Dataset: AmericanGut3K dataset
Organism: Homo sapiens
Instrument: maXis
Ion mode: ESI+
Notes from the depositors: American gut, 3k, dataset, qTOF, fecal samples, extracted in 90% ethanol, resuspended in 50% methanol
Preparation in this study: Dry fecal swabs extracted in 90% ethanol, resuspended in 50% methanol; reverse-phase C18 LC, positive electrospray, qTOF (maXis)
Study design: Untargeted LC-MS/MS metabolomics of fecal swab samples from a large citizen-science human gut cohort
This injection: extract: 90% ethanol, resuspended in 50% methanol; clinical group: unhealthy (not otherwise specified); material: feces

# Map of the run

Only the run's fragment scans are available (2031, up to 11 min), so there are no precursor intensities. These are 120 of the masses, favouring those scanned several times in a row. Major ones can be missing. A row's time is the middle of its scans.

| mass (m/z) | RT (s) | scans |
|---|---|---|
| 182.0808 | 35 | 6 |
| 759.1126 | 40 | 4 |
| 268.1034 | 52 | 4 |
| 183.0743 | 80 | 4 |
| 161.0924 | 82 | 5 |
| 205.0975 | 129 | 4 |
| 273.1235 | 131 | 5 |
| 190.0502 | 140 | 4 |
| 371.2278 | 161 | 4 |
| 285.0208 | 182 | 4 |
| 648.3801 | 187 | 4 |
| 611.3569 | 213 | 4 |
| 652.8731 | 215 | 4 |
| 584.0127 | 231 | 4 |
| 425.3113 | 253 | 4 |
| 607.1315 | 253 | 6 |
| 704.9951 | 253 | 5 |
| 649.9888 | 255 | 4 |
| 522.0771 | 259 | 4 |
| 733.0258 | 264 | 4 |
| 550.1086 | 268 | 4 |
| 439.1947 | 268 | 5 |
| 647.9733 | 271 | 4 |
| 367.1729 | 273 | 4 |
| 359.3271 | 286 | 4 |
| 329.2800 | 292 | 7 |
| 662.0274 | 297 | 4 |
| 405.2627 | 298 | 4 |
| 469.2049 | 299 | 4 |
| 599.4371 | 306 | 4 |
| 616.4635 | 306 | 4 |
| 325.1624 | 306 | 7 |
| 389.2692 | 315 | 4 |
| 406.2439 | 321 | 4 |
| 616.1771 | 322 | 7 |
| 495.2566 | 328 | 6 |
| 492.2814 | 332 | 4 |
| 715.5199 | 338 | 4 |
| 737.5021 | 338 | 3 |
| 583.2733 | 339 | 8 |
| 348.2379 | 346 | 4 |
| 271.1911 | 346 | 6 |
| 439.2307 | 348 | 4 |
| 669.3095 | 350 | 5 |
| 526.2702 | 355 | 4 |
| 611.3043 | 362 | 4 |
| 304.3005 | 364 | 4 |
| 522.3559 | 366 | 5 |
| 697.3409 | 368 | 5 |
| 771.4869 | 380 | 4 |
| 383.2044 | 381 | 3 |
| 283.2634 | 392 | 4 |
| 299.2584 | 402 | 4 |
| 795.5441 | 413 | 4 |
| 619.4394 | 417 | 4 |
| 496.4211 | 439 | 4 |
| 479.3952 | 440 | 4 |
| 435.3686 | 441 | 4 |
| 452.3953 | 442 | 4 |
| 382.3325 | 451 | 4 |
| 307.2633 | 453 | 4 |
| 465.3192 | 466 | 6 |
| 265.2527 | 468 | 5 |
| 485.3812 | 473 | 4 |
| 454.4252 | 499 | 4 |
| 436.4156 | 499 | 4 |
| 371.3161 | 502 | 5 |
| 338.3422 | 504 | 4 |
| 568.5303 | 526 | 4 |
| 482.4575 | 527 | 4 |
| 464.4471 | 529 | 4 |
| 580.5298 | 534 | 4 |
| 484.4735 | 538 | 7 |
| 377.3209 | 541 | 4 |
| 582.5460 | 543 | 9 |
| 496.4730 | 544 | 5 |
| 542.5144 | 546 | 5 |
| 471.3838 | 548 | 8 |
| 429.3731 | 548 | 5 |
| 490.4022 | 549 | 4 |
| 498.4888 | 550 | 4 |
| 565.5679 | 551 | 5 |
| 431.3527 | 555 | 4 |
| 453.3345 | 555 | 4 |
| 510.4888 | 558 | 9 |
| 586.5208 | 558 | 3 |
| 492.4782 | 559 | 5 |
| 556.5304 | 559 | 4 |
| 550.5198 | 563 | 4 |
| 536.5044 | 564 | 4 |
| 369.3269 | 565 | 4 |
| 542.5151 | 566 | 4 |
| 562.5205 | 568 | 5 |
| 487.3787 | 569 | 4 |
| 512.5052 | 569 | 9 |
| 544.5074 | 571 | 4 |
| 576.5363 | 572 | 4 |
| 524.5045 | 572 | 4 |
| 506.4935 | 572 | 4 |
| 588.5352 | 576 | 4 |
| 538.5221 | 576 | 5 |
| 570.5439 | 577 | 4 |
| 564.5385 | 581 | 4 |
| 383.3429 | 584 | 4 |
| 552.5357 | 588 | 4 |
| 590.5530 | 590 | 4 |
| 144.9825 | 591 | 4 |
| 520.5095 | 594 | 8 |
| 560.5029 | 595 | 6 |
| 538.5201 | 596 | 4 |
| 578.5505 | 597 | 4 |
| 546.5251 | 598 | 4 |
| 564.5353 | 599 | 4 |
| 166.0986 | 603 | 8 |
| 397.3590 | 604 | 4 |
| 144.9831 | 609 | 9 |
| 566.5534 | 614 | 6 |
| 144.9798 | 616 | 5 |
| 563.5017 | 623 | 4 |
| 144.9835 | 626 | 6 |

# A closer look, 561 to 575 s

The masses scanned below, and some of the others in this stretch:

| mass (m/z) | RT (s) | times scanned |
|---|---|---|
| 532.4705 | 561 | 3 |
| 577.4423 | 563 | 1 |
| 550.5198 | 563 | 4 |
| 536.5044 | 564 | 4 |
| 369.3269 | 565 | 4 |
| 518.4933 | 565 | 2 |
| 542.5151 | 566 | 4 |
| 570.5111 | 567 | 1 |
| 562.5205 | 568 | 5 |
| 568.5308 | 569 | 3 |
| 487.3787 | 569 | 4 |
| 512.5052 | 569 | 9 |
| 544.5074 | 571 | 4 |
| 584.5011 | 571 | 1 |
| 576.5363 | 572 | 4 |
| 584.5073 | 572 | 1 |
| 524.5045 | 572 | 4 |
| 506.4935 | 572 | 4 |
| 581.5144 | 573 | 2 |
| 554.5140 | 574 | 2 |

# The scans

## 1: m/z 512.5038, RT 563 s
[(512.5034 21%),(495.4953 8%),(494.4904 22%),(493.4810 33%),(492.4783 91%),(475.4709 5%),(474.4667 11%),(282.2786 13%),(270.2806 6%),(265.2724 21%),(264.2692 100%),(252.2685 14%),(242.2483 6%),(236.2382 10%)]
Probably Cer 32:0;O2, C32H65NO3, as [M+H]+.

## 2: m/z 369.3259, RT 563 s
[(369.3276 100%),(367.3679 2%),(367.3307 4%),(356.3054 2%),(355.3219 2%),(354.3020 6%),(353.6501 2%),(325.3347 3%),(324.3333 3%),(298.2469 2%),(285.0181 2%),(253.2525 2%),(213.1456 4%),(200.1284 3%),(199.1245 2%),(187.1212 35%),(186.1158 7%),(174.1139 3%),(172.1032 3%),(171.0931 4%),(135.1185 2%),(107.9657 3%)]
Ion formula probably C25H41N2+. A better scan would help confirm this.

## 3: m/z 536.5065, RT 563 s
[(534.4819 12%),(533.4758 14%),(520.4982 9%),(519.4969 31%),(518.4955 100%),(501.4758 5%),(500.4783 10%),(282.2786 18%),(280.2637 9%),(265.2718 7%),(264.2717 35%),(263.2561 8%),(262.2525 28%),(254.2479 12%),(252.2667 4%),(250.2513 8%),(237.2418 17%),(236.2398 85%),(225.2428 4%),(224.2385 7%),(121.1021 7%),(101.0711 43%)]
Ion formula C34H66NO3+; adduct and structure open. A better scan would help confirm this.

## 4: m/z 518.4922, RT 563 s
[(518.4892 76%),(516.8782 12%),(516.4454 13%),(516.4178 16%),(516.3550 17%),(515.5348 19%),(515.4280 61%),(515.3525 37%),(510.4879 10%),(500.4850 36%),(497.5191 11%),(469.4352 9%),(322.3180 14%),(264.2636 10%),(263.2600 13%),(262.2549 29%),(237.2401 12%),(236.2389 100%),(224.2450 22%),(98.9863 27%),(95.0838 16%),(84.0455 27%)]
Formula: undetermined. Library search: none.

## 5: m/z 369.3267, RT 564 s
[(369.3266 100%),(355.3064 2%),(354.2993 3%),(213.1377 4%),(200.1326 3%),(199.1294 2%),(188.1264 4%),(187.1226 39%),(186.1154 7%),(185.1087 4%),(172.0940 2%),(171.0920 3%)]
Ion formula probably C25H41N2+. A better scan would help confirm this.
Fragment ions:
  171.0920 = C11H11N2+
  185.1087 = C12H13N2+
  186.1154 = C12H14N2+•
  187.1226 = C12H15N2+
  369.3266 = C25H41N2+ precursor

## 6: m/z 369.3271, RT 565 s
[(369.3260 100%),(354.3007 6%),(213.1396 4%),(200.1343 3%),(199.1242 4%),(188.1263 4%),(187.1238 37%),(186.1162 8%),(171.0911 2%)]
Ion formula probably C25H41N2+. A better scan would help confirm this.
Fragment ions:
  171.0911 = C11H11N2+
  186.1162 = C12H14N2+•
  187.1238 = C12H15N2+
  199.1242 = C13H15N2+
  213.1396 = C14H17N2+
  369.3260 = C25H41N2+ precursor

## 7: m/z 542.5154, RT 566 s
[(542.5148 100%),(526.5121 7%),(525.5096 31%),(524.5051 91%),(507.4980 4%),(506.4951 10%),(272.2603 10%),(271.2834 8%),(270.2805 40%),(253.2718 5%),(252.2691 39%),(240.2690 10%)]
C33H68NO4+; most likely C33H67NO4 as [M+H]+. No structure assigned. Likely class: Sphingolipids.
Fragment ions:
  240.2690 = C16H34N+
  252.2691 = C17H34N+
  270.2805 = C17H36NO+
  506.4951 = C33H64NO2+ (loss of 2 H2O)
  524.5051 = C33H66NO3+ (loss of H2O)
  542.5148 = C33H68NO4+ precursor

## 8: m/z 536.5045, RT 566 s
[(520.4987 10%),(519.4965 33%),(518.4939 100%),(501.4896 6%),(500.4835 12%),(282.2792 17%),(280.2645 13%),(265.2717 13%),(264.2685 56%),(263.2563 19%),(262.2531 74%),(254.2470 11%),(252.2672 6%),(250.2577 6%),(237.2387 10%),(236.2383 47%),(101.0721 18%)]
ceramide; Cer 34:2;O2; C34H65NO3; [M+H]+.
Fragment ions:
  236.2383 = C16H30N+
  262.2531 = C18H32N+
  264.2685 = C18H34N+
  280.2645 = C18H34NO+
  282.2792 = C18H36NO+
  500.4835 = C34H62NO+ (loss of 2 H2O)
  518.4939 = C34H64NO2+ (loss of H2O)

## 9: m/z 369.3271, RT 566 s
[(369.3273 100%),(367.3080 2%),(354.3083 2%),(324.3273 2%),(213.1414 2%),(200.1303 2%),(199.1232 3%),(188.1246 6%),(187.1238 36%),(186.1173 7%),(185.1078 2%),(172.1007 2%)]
Ion formula probably C25H41N2+. A better scan would help confirm this.
Fragment ions:
  185.1078 = C12H13N2+
  187.1238 = C12H15N2+
  199.1232 = C13H15N2+
  369.3273 = C25H41N2+ precursor

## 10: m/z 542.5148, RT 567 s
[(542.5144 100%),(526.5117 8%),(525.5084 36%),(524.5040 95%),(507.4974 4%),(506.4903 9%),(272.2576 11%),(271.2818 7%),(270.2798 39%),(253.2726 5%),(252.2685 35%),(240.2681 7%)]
C33H68NO4+; most likely C33H67NO4 as [M+H]+. No structure assigned.
Fragment ions:
  240.2681 = C16H34N+
  252.2685 = C17H34N+
  270.2798 = C17H36NO+
  524.5040 = C33H66NO3+ (loss of H2O)
  542.5144 = C33H68NO4+ precursor

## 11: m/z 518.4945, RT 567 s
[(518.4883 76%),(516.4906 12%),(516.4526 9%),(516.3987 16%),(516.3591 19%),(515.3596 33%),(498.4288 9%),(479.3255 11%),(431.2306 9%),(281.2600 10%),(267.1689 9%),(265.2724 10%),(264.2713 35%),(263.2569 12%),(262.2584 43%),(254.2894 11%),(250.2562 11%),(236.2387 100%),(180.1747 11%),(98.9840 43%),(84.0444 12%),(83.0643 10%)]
Comes out with scan 8, and together they fit one molecule, C34H65NO3, as [M+H]+ there and [M+H-H2O]+ here. Going by this scan only: By mass alone: 84.0444 C4H6NO+. Formula: undetermined. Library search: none.

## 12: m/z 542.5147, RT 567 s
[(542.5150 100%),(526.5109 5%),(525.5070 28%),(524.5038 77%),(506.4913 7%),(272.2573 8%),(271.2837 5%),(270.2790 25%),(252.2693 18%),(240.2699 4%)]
C33H68NO4+; most likely C33H67NO4 as [M+H]+. No structure assigned. Likely class: Sphingolipids.
Fragment ions:
  240.2699 = C16H34N+
  252.2693 = C17H34N+
  270.2790 = C17H36NO+
  524.5038 = C33H66NO3+ (loss of H2O)
  542.5150 = C33H68NO4+ precursor

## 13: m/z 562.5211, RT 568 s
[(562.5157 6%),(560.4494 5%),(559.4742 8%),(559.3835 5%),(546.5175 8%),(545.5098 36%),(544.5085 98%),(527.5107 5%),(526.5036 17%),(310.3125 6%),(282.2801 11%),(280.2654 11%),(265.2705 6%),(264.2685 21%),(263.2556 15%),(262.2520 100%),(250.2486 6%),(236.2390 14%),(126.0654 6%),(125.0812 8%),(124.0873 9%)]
Ion formula probably C36H68NO3+. A better scan would help confirm this.

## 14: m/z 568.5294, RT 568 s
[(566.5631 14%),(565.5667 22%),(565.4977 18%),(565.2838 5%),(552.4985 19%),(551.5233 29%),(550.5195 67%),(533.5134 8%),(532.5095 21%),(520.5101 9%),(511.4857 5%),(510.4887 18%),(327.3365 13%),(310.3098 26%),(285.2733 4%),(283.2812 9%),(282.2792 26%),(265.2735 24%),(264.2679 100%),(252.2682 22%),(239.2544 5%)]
Ion formula C35H70NO4+; adduct and structure open.

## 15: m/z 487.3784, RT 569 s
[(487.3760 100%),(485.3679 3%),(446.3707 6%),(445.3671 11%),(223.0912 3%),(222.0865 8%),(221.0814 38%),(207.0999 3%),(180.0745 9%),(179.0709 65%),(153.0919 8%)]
Neutral losses: C2H2O to 445.3671. Tentative formulas, best first: C31H51O4+ 0.71. Under C31H51O4+: peaks explained: 445.3671 C29H49O3+, 221.0814 C12H13O4+, 179.0709 C10H11O3+, 153.0919 C9H13O2+. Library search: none.

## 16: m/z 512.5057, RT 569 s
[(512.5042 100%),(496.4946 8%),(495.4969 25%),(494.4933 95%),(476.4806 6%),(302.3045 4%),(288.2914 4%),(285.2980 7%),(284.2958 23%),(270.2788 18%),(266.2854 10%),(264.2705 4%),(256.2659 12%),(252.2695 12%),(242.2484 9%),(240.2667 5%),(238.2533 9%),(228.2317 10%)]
C32H66NO3+; most likely C32H65NO3 as [M+H]+. No structure assigned. Likely class: Sphingolipids.
Fragment ions:
  228.2317 = C14H30NO+
  238.2533 = C16H32N+
  242.2484 = C15H32NO+
  252.2695 = C17H34N+
  266.2854 = C18H36N+
  270.2788 = C17H36NO+
  284.2958 = C18H38NO+
  494.4933 = C32H64NO2+ (loss of H2O)
  512.5042 = C32H66NO3+ precursor

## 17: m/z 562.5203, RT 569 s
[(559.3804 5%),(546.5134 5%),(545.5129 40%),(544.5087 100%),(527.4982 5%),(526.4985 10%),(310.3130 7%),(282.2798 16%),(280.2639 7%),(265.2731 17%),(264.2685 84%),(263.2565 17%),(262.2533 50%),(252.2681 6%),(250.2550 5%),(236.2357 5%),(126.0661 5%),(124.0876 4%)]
Fragments are those of a ceramide. Mass fits Cer 36:3;O2, C36H67NO3, as [M+H]+. Sum composition; the individual chains are not resolved.
Fragment ions:
  252.2681 = C17H34N+
  262.2533 = C18H32N+
  264.2685 = C18H34N+
  280.2639 = C18H34NO+
  282.2798 = C18H36NO+
  526.4985 = C36H64NO+ (loss of 2 H2O)
  544.5087 = C36H66NO2+ (loss of H2O)

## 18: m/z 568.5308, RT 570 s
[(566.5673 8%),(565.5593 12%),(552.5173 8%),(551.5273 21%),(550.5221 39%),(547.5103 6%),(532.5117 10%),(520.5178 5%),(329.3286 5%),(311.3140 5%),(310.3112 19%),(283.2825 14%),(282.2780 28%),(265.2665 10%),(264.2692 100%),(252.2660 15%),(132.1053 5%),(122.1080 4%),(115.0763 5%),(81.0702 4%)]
C35H70NO4+; most likely C35H69NO4 as [M+H]+. No structure assigned.
Fragment ions:
  81.0702 = C6H9+
  115.0763 = C6H11O2+
  264.2692 = C18H34N+
  310.3112 = C20H40NO+
  532.5117 = C35H66NO2+ (loss of 2 H2O)
  550.5221 = C35H68NO3+ (loss of H2O)

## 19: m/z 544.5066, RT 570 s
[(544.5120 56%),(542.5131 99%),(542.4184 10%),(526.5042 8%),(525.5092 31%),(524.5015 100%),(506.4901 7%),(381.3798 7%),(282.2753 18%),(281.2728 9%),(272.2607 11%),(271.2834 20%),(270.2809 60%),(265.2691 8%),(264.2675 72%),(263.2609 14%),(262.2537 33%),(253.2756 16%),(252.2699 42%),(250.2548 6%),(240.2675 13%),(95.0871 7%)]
Ion formula C36H66NO2+; adduct and structure open. A better scan would help confirm this.

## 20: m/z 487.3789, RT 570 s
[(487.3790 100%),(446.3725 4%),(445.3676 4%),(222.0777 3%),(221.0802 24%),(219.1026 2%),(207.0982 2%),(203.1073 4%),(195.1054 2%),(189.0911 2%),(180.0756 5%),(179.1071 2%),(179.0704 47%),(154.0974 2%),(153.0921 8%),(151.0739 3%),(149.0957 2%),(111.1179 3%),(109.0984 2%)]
Ion formula C31H51O4+; adduct and structure open.
Fragment ions:
  111.1179 = C8H15+
  149.0957 = C10H13O+
  153.0921 = C9H13O2+
  179.0704 = C10H11O3+
  179.1071 = C11H15O2+
  189.0911 = C12H13O2+
  203.1073 = C13H15O2+
  219.1026 = C13H15O3+
  445.3676 = C29H49O3+ (loss of C2H2O)
  487.3790 = C31H51O4+ precursor

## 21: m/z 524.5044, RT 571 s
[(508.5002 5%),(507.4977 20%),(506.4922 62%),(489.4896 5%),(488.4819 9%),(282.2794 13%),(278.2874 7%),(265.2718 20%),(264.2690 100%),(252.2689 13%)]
Fragments are those of a ceramide. Mass fits Cer 18:1;O2/15:0, C33H65NO3, as [M+H]+.
Fragment ions:
  252.2689 = C17H34N+
  264.2690 = C18H34N+
  282.2794 = C18H36NO+
  488.4819 = C33H62NO+ (loss of 2 H2O)
  506.4922 = C33H64NO2+ (loss of H2O)

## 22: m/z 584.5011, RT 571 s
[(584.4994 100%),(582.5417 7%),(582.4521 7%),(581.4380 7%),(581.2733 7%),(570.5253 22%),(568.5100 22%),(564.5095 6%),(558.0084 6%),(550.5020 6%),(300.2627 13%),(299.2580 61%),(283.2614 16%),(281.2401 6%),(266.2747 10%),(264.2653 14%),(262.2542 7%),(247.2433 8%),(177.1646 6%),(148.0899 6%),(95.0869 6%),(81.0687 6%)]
Comes out with scan 17, and the two masses fit one molecule, C36H67NO3, as [M+H]+ there and [M+Na]+ here. The ion is then C36H67NNaO3+.

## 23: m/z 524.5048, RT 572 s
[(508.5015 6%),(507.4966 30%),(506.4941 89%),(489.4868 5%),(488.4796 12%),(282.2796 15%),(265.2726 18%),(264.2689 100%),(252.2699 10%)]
The fragments point to ceramide: Cer 18:1;O2/15:0, C33H65NO3, [M+H]+. Double-bond positions are not determined.
Fragment ions:
  252.2699 = C17H34N+
  264.2689 = C18H34N+
  282.2796 = C18H36NO+
  506.4941 = C33H64NO2+ (loss of H2O)

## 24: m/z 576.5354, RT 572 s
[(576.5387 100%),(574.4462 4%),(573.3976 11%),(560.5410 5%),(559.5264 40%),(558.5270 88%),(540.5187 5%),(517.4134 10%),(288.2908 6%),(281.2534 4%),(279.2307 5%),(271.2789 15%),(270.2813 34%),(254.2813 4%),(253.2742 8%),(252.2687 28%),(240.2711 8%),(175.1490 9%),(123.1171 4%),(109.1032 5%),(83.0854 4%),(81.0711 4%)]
Probably Cer 37:3;O2, C37H69NO3, as [M+H]+.
Fragment ions:
  83.0854 = C6H11+
  123.1171 = C9H15+
  175.1490 = C13H19+
  252.2687 = C17H34N+
  288.2908 = C17H38NO2+
  558.5270 = C37H68NO2+ (loss of H2O)
  576.5387 = C37H70NO3+ precursor

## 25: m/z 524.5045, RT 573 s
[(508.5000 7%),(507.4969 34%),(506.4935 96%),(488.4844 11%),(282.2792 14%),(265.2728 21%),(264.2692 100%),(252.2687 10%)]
Cer 18:1;O2/15:0, C33H65NO3, [M+H]+; ceramide by its class-specific fragments. Double-bond positions are not determined.
Fragment ions:
  252.2687 = C17H34N+
  264.2692 = C18H34N+
  282.2792 = C18H36NO+
  488.4844 = C33H62NO+ (loss of 2 H2O)
  506.4935 = C33H64NO2+ (loss of H2O)

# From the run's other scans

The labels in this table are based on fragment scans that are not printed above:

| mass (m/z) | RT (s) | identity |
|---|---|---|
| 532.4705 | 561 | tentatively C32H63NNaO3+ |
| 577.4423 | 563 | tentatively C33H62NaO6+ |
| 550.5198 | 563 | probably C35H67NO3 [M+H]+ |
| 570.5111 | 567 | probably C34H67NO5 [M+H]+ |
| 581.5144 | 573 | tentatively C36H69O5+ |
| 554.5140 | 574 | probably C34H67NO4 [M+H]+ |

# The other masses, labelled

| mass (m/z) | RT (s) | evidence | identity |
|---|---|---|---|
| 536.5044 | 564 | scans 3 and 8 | Cer 34:2;O2, C34H65NO3 [M+H]+ |
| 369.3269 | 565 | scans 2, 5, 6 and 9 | tentatively C25H41N2+ |
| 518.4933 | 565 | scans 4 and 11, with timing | probably [M+H-H2O]+ of the molecule that gives 536.5044 (Cer 34:2;O2) |
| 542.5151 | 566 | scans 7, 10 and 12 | probably C33H67NO4 [M+H]+ |
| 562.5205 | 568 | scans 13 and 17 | Cer 36:3;O2, C36H67NO3 [M+H]+ |
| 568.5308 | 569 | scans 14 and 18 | probably C35H69NO4 [M+H]+ |
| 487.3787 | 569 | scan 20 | C31H51O4+ |
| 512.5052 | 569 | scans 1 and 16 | likely Cer 32:0;O2, C32H65NO3 [M+H]+ |
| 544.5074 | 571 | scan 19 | probably C36H66NO2+ |
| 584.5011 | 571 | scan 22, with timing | probably [M+Na]+ of the molecule that gives 562.5205 (Cer 36:3;O2) |
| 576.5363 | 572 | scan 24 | likely Cer 37:3;O2, C37H69NO3 [M+H]+ |
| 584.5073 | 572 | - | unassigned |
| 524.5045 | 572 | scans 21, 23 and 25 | Cer 18:1;O2/15:0, C33H65NO3 [M+H]+ |
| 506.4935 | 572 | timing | probably [M+H-H2O]+ of the molecule that gives 524.5045 (Cer 18:1;O2/15:0) |

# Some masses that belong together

- At 564 s, 2 masses probably come from one molecule, Cer 34:2;O2 (C34H65NO3): 536.5044 [M+H]+ and 518.4933 [M+H-H2O]+.
- At 568 s, 2 masses probably come from one molecule, Cer 36:3;O2 (C36H67NO3): 562.5205 [M+H]+ and 584.5011 [M+Na]+.
- At 572 s, 2 masses probably come from one molecule, Cer 18:1;O2/15:0 (C33H65NO3): 524.5045 [M+H]+ and 506.4935 [M+H-H2O]+.